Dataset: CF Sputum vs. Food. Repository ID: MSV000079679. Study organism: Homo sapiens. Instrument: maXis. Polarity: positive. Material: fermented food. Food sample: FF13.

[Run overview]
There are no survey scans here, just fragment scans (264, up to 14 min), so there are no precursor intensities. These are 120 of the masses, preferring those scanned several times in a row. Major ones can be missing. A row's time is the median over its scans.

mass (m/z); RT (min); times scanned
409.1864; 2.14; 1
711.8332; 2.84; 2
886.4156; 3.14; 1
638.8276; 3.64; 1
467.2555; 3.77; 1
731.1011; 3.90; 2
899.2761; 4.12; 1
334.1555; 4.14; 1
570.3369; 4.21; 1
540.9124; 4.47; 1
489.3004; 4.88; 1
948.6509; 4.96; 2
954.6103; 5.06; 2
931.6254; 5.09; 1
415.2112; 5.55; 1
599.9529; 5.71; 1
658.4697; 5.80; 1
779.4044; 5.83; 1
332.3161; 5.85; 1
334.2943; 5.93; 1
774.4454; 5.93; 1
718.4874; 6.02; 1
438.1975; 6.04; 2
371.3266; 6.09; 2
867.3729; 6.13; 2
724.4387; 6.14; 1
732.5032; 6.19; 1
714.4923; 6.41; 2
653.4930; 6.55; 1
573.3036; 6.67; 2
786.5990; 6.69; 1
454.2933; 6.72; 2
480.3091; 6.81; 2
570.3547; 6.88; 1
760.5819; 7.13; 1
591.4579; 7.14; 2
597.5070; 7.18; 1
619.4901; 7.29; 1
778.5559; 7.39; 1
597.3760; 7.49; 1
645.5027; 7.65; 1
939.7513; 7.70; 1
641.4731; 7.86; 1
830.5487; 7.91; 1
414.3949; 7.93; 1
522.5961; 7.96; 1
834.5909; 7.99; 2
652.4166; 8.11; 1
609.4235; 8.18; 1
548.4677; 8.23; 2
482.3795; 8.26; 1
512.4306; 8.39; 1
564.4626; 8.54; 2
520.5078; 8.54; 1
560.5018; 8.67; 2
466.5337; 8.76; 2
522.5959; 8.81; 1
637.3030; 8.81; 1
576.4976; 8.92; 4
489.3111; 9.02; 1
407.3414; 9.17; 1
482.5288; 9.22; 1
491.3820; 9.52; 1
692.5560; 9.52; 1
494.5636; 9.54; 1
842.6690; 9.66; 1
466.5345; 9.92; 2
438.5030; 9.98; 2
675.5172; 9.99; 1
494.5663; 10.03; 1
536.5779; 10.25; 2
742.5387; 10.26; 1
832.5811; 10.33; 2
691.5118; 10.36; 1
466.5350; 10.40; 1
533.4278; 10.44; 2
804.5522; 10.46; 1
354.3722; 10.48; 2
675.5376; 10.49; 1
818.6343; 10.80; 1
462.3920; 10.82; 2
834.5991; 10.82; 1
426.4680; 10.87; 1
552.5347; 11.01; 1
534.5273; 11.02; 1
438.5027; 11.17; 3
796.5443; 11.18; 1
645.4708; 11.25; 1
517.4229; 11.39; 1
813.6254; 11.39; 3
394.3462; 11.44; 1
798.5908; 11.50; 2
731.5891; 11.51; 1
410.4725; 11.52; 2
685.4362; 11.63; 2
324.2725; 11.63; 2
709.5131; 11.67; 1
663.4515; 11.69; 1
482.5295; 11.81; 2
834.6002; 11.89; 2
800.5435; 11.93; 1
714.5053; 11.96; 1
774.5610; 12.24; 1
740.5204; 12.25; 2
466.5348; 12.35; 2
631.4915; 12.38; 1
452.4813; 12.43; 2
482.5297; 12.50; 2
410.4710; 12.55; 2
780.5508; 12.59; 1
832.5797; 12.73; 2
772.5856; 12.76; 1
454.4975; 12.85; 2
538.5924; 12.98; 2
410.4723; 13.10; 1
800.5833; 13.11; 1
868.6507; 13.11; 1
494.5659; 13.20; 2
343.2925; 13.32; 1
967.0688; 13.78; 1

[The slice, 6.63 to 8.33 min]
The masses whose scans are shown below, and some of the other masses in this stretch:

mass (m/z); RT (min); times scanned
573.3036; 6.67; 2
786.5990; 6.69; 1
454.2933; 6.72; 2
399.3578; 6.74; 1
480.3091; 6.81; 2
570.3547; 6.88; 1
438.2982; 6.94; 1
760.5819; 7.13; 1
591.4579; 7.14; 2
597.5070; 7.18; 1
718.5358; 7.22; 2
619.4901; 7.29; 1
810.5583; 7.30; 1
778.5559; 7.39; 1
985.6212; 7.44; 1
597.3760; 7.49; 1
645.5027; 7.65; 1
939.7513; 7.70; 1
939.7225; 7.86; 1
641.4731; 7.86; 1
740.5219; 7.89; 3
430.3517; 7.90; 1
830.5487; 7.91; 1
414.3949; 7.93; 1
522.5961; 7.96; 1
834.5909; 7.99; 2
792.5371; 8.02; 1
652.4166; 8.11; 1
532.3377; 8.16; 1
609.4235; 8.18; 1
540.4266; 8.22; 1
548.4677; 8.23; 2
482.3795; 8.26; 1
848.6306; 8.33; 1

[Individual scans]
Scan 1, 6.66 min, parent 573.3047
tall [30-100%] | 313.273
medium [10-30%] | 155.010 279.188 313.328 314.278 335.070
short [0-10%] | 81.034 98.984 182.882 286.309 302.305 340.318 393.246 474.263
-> Best ion formula, uncertain: C25H50O12P+.

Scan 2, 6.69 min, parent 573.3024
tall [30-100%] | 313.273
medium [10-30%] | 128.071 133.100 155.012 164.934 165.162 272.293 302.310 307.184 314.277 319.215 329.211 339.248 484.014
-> Best ion formula, uncertain: C25H50O12P+. This scan alone may not settle the call.

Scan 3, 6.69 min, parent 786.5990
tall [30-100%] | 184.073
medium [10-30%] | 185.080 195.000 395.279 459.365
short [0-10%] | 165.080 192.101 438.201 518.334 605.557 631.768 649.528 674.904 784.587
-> phosphatidylcholine; PC 36:2; C44H84NO8P; [M+H]+. Only the total of carbons and double bonds is known.
Assigned peaks: 395.279 = C23H39O5+

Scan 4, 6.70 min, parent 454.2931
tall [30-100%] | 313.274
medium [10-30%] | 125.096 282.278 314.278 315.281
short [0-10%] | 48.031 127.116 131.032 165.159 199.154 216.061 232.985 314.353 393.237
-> [M+H]+ of LPE 16:0, C21H44NO7P (rule-based lipid annotation). Branching and the place of the chain on the backbone are not determined.
Assigned peaks: 125.096 = C8H13O+ | 282.278 = C18H36NO+ (loss of C3H9O6P) | 313.274 = C19H37O3+ (loss of C2H8NO4P)

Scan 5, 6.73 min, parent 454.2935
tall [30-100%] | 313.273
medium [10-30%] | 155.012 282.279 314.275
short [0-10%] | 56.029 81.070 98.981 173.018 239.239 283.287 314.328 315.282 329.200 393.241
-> Fragments are those of a lysophosphatidylethanolamine. Mass fits LPE 16:0, C21H44NO7P, as [M+H]+. The spectrum gives chain length, not branching or attachment site.
Assigned peaks: 282.279 = C18H36NO+ (loss of C3H9O6P) | 313.273 = C19H37O3+ (loss of C2H8NO4P) | 393.241 = C19H38O6P+ (loss of C2H7NO)

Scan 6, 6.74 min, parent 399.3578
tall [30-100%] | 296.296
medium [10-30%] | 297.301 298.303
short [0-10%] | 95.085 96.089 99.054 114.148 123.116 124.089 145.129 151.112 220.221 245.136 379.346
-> C23H47N2O3+; most likely C23H46N2O3 as [M+H]+. No structure assigned. (p = 0.92).
Ranked candidates for C23H46N2O3 [M+H]+: pendecamaine, CCCCCCCCCCCCCCCC(=O)NCCC[N+](C)(C)CC(=O)[O-] 49% | none of these 51%
Assigned peaks: 95.085 = C7H11+ | 123.116 = C9H15+ | 151.112 = C10H15O+ | 296.296 = C19H38NO+ (loss of C4H9NO2)

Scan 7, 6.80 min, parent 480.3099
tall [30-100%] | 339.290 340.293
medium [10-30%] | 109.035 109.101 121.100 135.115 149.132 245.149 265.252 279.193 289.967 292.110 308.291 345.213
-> Level 3: LPE 18:1 | C23H46NO7P | [M+H]+.
Assigned peaks: 109.101 = C8H13+ | 339.290 = C21H39O3+ (loss of C2H8NO4P)

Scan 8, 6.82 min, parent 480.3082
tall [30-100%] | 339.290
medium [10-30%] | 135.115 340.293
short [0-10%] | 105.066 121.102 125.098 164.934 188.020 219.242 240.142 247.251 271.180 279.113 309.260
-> [M+H]+ of LPE 18:1, C23H46NO7P (rule-based lipid annotation).
Assigned peaks: 121.102 = C9H13+ | 339.290 = C21H39O3+ (loss of C2H8NO4P)

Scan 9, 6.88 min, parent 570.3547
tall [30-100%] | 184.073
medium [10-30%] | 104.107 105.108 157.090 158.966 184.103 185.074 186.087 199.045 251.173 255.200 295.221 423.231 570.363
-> Fragments are those of a lysophosphatidylcholine. Mass fits LPC 22:5, C30H52NO7P, as [M+H]+.
Assigned peaks: 104.107 = C5H14NO+ | 255.200 = C18H25N+• | 423.231 = C23H36O5P+ (loss of C7H17NO2) | 570.363 = C30H53NO7P+ (precursor)

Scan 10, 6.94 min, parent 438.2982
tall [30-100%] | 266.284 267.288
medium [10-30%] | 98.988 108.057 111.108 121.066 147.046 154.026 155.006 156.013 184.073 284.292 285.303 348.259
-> Tentatively the lipid LPE O-16:1 (C21H44NO6P, [M+H]+). (p = 0.58).
Assigned peaks: 154.026 = C3H9NO4P+ | 266.284 = C18H36N+ (loss of C3H9O6P)

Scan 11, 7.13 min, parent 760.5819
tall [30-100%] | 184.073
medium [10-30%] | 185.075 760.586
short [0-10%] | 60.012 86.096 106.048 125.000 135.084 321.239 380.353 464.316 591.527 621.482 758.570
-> PC 34:1, C42H82NO8P, [M+H]+; phosphatidylcholine by its class-specific fragments. Sum composition; the individual chains are not resolved.
Assigned peaks: 464.316 = C23H47NO6P+ | 760.586 = C42H83NO8P+ (precursor)

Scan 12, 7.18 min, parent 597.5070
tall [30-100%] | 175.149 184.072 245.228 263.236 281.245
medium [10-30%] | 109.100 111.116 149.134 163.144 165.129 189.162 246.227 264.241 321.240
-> Small ions: 163.144 C7H19N2O2+.

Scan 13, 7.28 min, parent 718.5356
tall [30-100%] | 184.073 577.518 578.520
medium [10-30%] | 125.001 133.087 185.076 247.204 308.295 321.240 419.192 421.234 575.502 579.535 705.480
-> The ion is C39H77NO8P+. (p = 0.90). Likely class: Glycerophospholipids.
Assigned peaks: 125.001 = C2H6O4P+ | 308.295 = C20H38NO+ | 421.234 = C20H38O7P+ | 575.502 = C37H67O4+ | 577.518 = C37H69O4+ (loss of C2H8NO4P) | 579.535 = C37H71O4+ (loss of C2H6NO4P)

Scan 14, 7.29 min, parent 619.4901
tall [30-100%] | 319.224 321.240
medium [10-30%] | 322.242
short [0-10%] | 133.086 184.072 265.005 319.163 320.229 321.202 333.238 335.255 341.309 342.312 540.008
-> Best ion formula, uncertain: C36H68NaO6+. This scan alone may not settle the call. (p = 0.89).
Assigned peaks: 319.224 = C18H32NaO3+ | 321.240 = C18H34NaO3+

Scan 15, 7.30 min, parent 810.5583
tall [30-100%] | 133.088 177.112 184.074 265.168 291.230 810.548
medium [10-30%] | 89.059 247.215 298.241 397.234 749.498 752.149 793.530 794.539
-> Small ions: 89.059 C4H9O2+.

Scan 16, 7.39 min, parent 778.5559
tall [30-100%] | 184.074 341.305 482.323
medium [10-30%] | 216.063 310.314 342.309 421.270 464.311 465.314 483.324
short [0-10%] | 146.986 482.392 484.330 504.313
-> Best ion formula, uncertain: C41H81NO10P+. This scan alone may not settle the call. (p = 0.74).
Assigned peaks: 216.063 = C5H15NO6P+ | 341.305 = C21H41O3+ | 421.270 = C21H42O6P+ | 482.323 = C23H49NO7P+ | 484.330 = C26H46NO7+

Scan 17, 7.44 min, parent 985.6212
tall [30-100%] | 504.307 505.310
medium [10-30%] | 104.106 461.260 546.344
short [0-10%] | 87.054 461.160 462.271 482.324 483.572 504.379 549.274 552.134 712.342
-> Tentatively the lipid LPE 18:0 (C23H48NO7P, [2M+Na]+). Another ion of the same compound would help confirm this. (p = 0.60).
Assigned peaks: 546.344 = C26H55NNaO5P2+ | 549.274 = C24H48NaO8P2+

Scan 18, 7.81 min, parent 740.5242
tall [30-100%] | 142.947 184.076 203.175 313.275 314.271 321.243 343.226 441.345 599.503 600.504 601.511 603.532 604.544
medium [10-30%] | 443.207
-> Best ion formula, uncertain: C41H75NO8P+.

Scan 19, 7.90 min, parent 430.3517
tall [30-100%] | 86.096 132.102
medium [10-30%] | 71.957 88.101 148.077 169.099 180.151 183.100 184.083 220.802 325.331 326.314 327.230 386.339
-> Best ion formula, uncertain: C24H48NO5+. (p = 0.57).
Assigned peaks: 86.096 = C5H12N+ | 132.102 = C6H14NO2+

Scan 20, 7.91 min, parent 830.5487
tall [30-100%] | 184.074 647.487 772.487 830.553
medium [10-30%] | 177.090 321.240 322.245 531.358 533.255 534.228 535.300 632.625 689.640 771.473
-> Best ion formula, uncertain: C42H82NNaO11P+. Another ion of the same compound would help confirm this.

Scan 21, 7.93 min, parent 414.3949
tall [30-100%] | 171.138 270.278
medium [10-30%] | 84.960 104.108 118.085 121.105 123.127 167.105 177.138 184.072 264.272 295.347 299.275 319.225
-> Best ion formula, uncertain: C25H52NO3+. Much of the strong signal is not assigned to this ion.

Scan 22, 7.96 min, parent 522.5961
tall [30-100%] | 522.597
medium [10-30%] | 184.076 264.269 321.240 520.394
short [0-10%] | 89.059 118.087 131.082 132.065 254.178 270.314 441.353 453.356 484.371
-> Small ions: 132.065 C5H10NO3+, 118.087 C5H12NO2+, 89.059 C4H9O2+.

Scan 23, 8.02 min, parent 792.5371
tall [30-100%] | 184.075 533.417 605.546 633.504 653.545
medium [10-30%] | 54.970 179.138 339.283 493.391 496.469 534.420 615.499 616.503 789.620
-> Best ion formula, uncertain: C41H79NO11P+.

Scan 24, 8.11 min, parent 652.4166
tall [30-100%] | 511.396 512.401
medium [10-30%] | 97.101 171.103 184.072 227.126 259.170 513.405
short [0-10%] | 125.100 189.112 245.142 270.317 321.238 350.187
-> Precursor loses C2H8NO4P to 511.396. Small ions: 97.101 C7H13+. Formula candidates: C34H58N3O9+ 0.10.

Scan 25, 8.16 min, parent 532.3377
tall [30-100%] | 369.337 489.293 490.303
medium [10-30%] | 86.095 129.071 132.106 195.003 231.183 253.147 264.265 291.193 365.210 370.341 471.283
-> Best ion formula, uncertain: C25H52NNaO7P+.

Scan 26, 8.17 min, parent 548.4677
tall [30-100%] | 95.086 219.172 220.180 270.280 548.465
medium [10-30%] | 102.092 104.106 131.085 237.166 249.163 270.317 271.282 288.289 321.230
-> Small ions: 102.092 C5H12NO+, 95.086 C7H11+.

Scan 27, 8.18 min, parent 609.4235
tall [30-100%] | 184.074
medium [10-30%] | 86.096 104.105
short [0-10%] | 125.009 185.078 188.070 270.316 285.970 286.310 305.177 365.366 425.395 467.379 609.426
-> Likely the lipid PC 22:1 (C30H58NO8P, [M+NH4]+). (p = 0.75).
Assigned peaks: 86.096 = C5H12N+ | 188.070 = C11H10NO2+ | 270.316 = C18H40N+ | 286.310 = C18H40NO+ | 609.426 = C30H62N2O8P+ (precursor)

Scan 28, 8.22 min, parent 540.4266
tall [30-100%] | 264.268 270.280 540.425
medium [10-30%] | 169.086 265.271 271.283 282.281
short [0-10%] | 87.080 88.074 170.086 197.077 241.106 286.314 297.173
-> Best ion formula, uncertain: C31H58NO6+. This scan alone may not settle the call. (p = 0.80).
Assigned peaks: 87.080 = C5H11O+ | 169.086 = C9H13O3+ | 264.268 = C18H34N+ | 270.280 = C17H36NO+ | 540.425 = C31H58NO6+ (precursor)

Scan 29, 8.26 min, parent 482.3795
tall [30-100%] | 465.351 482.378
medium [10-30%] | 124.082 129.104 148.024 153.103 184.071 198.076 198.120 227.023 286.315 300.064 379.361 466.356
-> Not annotated.

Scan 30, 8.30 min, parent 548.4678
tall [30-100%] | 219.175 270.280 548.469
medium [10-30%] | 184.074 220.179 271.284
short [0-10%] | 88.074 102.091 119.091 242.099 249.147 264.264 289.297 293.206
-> Best ion formula, uncertain: C34H62NO4+. (p = 0.60).
Assigned peaks: 102.091 = C5H12NO+ | 219.175 = C15H23O+ | 270.280 = C17H36NO+ | 548.469 = C34H62NO4+ (precursor)

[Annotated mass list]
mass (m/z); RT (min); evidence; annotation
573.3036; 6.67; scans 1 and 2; tentatively C25H50O12P+
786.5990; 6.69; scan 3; PC 36:2, C44H84NO8P [M+H]+
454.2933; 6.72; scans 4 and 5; LPE 16:0, C21H44NO7P [M+H]+
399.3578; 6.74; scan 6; probably C23H46N2O3 [M+H]+
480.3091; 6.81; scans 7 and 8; LPE 18:1, C23H46NO7P [M+H]+
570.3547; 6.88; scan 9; LPC 22:5, C30H52NO7P [M+H]+
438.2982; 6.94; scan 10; tentatively LPE O-16:1, C21H44NO6P [M+H]+
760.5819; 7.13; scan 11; PC 34:1, C42H82NO8P [M+H]+
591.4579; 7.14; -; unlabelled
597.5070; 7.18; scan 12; unlabelled
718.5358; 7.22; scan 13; C39H77NO8P+
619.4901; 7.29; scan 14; tentatively C36H68NaO6+
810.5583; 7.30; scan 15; unlabelled
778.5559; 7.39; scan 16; tentatively C41H81NO10P+
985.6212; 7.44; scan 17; tentatively LPE 18:0, C23H48NO7P [2M+Na]+
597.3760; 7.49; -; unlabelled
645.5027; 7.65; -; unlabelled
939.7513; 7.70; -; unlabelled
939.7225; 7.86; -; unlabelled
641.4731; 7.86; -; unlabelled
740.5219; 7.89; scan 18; tentatively C41H75NO8P+
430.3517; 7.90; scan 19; tentatively C24H48NO5+
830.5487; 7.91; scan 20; tentatively C42H82NNaO11P+
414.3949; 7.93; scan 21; tentatively C25H52NO3+ (the spectrum may be mixed)
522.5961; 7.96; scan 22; unlabelled
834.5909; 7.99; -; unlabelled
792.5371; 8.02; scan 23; tentatively C41H79NO11P+
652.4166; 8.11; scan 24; unlabelled
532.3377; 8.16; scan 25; tentatively C25H52NNaO7P+
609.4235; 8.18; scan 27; likely PC 22:1, C30H58NO8P [M+NH4]+
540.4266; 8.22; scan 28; tentatively C31H58NO6+
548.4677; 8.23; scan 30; tentatively C34H62NO4+
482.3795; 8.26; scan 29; unlabelled
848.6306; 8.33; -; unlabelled